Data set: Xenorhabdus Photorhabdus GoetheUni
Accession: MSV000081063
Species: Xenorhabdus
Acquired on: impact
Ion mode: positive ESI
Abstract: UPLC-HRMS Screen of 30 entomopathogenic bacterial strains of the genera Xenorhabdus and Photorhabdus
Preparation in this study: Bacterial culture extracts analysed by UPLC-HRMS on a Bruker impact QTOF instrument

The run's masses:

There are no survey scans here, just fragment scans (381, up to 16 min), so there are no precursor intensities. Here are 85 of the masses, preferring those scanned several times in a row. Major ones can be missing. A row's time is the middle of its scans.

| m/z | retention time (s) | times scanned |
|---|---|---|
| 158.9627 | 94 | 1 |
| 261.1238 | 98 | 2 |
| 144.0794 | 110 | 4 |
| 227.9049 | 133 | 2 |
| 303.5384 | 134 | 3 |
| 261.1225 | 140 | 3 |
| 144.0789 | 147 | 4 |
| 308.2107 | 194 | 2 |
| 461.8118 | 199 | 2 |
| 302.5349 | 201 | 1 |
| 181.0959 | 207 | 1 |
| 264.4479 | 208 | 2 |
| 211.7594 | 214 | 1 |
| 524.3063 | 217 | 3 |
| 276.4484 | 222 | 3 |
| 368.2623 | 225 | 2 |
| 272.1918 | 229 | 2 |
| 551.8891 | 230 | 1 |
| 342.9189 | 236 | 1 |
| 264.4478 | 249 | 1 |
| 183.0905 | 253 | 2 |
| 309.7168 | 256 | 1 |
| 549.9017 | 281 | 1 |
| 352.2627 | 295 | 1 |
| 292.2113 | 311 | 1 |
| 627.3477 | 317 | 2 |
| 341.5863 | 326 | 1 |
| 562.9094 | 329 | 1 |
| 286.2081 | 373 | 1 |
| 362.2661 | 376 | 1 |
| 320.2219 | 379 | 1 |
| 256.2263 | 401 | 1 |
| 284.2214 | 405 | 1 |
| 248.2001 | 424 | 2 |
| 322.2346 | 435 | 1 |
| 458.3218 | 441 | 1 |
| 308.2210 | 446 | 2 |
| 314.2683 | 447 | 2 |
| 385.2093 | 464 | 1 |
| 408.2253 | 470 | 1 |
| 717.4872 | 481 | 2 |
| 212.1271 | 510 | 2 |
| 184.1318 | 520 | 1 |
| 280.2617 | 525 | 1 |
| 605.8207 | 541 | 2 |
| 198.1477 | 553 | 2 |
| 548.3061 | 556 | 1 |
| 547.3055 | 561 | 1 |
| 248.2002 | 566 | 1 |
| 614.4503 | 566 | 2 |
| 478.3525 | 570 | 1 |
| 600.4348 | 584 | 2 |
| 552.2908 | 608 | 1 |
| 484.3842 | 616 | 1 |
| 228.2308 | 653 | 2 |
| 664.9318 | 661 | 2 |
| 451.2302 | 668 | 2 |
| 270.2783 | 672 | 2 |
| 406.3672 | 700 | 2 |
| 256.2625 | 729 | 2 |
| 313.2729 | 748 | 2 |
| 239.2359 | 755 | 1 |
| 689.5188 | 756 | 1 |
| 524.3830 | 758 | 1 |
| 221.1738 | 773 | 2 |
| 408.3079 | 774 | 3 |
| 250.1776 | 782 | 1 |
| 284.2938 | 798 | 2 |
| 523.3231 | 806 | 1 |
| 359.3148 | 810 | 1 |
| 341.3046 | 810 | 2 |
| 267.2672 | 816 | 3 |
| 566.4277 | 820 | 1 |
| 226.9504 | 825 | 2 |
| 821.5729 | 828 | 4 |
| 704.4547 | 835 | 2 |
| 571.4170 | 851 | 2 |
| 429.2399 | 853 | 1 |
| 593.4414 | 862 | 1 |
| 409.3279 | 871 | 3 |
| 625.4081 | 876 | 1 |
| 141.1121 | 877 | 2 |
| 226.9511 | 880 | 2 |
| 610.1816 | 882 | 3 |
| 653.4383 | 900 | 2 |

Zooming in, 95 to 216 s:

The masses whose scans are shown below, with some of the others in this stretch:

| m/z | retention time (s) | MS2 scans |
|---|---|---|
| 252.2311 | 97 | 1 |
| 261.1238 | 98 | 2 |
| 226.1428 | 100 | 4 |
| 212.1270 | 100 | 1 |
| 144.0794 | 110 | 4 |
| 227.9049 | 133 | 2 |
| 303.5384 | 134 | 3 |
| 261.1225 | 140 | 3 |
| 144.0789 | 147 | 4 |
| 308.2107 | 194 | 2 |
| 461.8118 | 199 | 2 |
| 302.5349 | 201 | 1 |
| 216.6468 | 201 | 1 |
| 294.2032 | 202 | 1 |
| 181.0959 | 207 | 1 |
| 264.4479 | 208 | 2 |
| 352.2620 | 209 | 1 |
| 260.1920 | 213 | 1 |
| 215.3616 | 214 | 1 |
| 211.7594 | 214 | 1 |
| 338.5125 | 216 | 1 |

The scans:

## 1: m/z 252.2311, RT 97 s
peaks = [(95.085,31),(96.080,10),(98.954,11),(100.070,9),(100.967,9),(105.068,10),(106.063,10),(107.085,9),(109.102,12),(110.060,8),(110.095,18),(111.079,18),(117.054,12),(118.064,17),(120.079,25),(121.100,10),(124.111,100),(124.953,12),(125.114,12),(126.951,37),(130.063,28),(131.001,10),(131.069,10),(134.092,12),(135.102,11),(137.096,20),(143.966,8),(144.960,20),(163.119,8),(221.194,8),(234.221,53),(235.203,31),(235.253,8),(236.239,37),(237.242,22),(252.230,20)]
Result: Ion formula probably C16H30NO+. (p = 0.82).
Peaks: 95.085 C7H11+; 96.080 C6H10N+; 105.068 C8H9+; 106.063 C7H8N+; 107.085 C8H11+; 109.102 C8H13+; 110.060 C6H8NO+; 110.095 C7H12N+; 111.079 C7H11O+; 120.079 C8H10N+; 121.100 C9H13+; 124.111 C8H14N+; 137.096 C9H13O+; 234.221 C16H28N+ (H2O lost); 235.203 C16H27O+ (NH3 lost); 252.230 C16H30NO+ precursor
Possible structures for C16H29NO [M+H]+ (probability): Pumiliotoxin 251D, CCCCC(C)C=C1CN2CCCC2C(C)(O)C1 0.38; CC1CCC(CCC(C)(O)C#CCN(C)C)CC1 0.05; not listed 0.57

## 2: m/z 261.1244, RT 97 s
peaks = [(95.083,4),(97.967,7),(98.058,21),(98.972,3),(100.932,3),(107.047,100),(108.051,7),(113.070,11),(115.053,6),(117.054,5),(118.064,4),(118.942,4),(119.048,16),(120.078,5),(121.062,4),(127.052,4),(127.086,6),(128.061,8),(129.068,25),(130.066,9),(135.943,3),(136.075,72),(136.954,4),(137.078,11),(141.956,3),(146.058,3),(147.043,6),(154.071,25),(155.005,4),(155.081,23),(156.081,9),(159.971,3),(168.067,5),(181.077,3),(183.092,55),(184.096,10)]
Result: [M+H]+ of C14H16N2O3; a weak lead is cyclo(tyrosyl-prolyl), O=C1NC(Cc2ccc(O)cc2)C(=O)N2CCCC12 or something close to it. (p = 0.58).
Peaks: 98.058 C5H8NO+; 107.047 C7H7O+; 113.070 C5H9N2O+; 115.053 C9H7+; 117.054 C5H9O3+; 118.064 C8H8N+; 119.048 C8H7O+; 120.078 C8H10N+; 121.062 C8H9O+; 127.086 C6H11N2O+; 129.068 C10H9+; 130.066 C9H8N+; 136.075 C8H10NO+; 147.043 C9H7O2+; 155.081 C7H11N2O2+; 156.081 C11H10N+; 183.092 C12H11N2+ (C2H6O3 lost)

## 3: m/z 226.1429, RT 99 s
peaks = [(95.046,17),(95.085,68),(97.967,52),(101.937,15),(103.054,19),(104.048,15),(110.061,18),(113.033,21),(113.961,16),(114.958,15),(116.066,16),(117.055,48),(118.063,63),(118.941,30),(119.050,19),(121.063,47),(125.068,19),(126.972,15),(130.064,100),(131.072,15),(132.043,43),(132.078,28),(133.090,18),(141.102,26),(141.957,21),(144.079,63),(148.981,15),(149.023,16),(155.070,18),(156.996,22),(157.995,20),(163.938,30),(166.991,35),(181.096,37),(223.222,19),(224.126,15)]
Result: Ion formula probably C12H20NO3+. Much of the strong signal is not assigned to this ion.

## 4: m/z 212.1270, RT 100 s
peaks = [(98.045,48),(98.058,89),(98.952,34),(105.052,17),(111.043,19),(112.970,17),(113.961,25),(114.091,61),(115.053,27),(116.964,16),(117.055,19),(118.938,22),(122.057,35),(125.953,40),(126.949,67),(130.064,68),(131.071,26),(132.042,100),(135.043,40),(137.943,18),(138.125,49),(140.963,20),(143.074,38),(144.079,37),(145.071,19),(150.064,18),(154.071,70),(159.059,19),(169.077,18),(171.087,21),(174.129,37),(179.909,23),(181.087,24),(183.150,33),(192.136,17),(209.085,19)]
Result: Ion formula probably C11H18NO3+.

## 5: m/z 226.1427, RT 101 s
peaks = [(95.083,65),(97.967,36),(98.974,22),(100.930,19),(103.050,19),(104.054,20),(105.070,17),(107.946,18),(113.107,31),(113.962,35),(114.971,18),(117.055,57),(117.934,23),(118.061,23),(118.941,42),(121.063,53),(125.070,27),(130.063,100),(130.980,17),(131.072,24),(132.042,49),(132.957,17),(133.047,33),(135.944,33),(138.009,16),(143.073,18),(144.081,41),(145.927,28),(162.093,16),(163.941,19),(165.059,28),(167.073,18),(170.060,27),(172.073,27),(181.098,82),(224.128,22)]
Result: Likely formula C12H19NO3 ([M+H]+, ion C12H20NO3+). Much of the strong signal is not assigned to this ion.

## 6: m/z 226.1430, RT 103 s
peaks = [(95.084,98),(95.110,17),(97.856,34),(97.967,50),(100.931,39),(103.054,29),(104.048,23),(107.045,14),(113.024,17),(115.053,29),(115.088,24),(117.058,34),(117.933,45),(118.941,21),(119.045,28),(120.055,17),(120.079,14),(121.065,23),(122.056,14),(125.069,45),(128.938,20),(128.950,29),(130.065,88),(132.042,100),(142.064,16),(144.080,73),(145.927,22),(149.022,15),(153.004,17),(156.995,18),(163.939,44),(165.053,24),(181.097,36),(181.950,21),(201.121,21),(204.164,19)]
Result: Ion formula probably C12H20NO3+. Much of the strong signal is not assigned to this ion.

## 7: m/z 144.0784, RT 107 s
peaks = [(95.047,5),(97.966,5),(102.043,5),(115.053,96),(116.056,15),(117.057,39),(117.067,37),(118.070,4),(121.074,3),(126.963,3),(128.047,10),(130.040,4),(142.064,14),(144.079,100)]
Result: Composition C10H10N+; not identified further. (p = 0.96). Likely class: Indoles and derivatives. This scan alone may not settle the call.
Peaks: 115.053 C9H7+ (CH3N lost); 128.047 C9H6N+ (CH4 lost); 144.079 C10H10N+ precursor

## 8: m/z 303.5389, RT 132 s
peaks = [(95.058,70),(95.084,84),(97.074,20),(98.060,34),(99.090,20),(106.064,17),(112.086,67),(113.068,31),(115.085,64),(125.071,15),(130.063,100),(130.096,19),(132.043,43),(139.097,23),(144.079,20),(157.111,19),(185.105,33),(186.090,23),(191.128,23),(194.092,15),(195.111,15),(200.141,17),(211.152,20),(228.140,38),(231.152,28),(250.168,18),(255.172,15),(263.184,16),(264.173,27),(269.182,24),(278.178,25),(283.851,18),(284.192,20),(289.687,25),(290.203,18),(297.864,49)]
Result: Fragments with one fitting formula: 99.090 C5H11N2+. Formula: undetermined. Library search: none.

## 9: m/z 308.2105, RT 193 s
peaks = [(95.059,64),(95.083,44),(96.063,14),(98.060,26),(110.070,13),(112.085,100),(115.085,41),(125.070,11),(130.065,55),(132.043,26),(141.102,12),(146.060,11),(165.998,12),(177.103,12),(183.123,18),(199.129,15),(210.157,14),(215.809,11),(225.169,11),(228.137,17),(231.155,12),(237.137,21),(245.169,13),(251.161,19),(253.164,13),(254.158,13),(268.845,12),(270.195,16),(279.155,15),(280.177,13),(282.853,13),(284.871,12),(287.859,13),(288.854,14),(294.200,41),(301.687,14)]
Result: Neutral losses: C2H4 to 280.177. Fragments with one fitting formula: 115.085 C5H11N2O+. Formula: undetermined. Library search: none.

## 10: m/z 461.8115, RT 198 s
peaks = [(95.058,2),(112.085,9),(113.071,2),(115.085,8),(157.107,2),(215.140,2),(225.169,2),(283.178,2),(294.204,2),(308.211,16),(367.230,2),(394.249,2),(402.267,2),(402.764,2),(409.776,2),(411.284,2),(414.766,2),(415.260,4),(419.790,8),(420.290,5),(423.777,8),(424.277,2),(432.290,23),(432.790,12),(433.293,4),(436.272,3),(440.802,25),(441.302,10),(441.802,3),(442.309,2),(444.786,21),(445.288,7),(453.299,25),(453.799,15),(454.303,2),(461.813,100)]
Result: Neutral losses: NH3 to 444.786, HF to 441.802. Fragments with one fitting formula: 115.085 C5H11N2O+, 113.071 C5H9N2O+. Formula: undetermined. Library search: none.

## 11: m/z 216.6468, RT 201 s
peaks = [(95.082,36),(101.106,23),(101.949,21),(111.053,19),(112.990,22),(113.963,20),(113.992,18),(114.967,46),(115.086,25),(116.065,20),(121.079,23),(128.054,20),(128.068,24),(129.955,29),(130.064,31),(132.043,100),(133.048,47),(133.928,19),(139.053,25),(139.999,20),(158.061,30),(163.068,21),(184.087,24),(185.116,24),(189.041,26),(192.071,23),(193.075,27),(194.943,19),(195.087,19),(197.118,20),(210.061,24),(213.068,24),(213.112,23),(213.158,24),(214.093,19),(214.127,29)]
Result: Formula: undetermined. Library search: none.

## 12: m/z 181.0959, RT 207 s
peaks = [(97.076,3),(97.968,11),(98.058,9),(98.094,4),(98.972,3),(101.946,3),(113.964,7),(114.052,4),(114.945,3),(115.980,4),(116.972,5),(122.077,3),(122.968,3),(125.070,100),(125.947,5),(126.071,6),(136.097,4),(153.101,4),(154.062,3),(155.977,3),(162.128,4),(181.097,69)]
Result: Ion formula probably C9H13N2O2+. This scan alone may not settle the call. (p = 0.89).
Peaks: 98.058 C5H8NO+ (C4H5NO lost); 98.094 C6H12N+ (C3HNO2 lost); 125.070 C6H9N2O+ (C3H4O lost); 181.097 C9H13N2O2+ precursor

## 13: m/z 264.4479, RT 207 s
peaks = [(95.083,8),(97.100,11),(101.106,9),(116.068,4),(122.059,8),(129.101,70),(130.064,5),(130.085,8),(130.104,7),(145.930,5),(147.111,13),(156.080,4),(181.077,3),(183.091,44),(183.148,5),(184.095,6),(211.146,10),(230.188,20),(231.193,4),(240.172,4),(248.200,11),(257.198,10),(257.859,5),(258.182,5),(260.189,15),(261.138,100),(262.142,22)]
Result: Formula: undetermined. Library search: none.

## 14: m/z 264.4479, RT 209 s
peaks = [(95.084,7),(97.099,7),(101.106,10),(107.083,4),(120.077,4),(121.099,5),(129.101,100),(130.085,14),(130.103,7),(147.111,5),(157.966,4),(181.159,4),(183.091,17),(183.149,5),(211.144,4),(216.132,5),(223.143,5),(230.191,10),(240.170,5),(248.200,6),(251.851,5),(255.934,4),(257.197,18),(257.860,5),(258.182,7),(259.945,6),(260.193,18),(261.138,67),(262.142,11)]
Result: Formula: undetermined. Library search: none.

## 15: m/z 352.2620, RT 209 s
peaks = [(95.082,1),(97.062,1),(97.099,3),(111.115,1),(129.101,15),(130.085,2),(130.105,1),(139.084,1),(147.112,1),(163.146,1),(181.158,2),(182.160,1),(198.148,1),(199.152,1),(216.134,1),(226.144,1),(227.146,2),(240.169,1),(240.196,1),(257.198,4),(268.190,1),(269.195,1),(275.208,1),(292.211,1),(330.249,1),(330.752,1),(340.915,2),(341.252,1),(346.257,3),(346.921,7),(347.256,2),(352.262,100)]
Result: Fragments with one fitting formula: 111.115 C8H15+, 97.099 C7H13+. Formula: undetermined. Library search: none.

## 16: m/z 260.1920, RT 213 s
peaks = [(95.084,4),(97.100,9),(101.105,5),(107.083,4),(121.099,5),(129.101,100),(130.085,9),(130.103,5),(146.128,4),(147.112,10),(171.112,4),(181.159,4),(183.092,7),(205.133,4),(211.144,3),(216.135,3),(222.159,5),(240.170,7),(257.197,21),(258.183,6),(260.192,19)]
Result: Fragments with one fitting formula: 101.105 C5H13N2+. Formula: undetermined. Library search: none.

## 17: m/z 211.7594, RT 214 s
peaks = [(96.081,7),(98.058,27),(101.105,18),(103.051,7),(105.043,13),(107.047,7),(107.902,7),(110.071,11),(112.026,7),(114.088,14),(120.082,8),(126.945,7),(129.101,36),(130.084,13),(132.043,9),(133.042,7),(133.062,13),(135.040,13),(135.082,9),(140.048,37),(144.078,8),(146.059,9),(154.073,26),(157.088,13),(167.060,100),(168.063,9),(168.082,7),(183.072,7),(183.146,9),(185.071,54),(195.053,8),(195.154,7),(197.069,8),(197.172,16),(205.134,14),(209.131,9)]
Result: Formula: undetermined. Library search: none.

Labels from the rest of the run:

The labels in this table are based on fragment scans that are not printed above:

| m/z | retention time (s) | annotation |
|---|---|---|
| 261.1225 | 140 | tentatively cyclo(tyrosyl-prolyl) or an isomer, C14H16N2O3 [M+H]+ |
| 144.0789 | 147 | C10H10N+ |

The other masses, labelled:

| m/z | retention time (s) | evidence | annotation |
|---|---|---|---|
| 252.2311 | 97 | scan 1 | tentatively C16H30NO+ |
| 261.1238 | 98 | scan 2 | tentatively cyclo(tyrosyl-prolyl) or an isomer, C14H16N2O3 [M+H]+ |
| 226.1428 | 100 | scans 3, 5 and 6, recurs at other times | probably C12H19NO3 [M+H]+ (the spectrum may be mixed) (perhaps background, or a peak's tail) |
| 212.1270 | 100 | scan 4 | tentatively C11H18NO3+ |
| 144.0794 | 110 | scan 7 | probably C10H10N+ |
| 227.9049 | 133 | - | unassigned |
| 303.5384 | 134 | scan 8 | unassigned |
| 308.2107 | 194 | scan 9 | unassigned |
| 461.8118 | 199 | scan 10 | unassigned |
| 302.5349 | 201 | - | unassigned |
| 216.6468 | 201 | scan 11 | unassigned |
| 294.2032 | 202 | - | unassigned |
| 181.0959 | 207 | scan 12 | tentatively C9H13N2O2+ |
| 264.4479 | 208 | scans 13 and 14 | unassigned |
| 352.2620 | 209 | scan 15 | unassigned |
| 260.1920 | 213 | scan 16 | unassigned |
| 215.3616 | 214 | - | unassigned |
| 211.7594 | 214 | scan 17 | unassigned |
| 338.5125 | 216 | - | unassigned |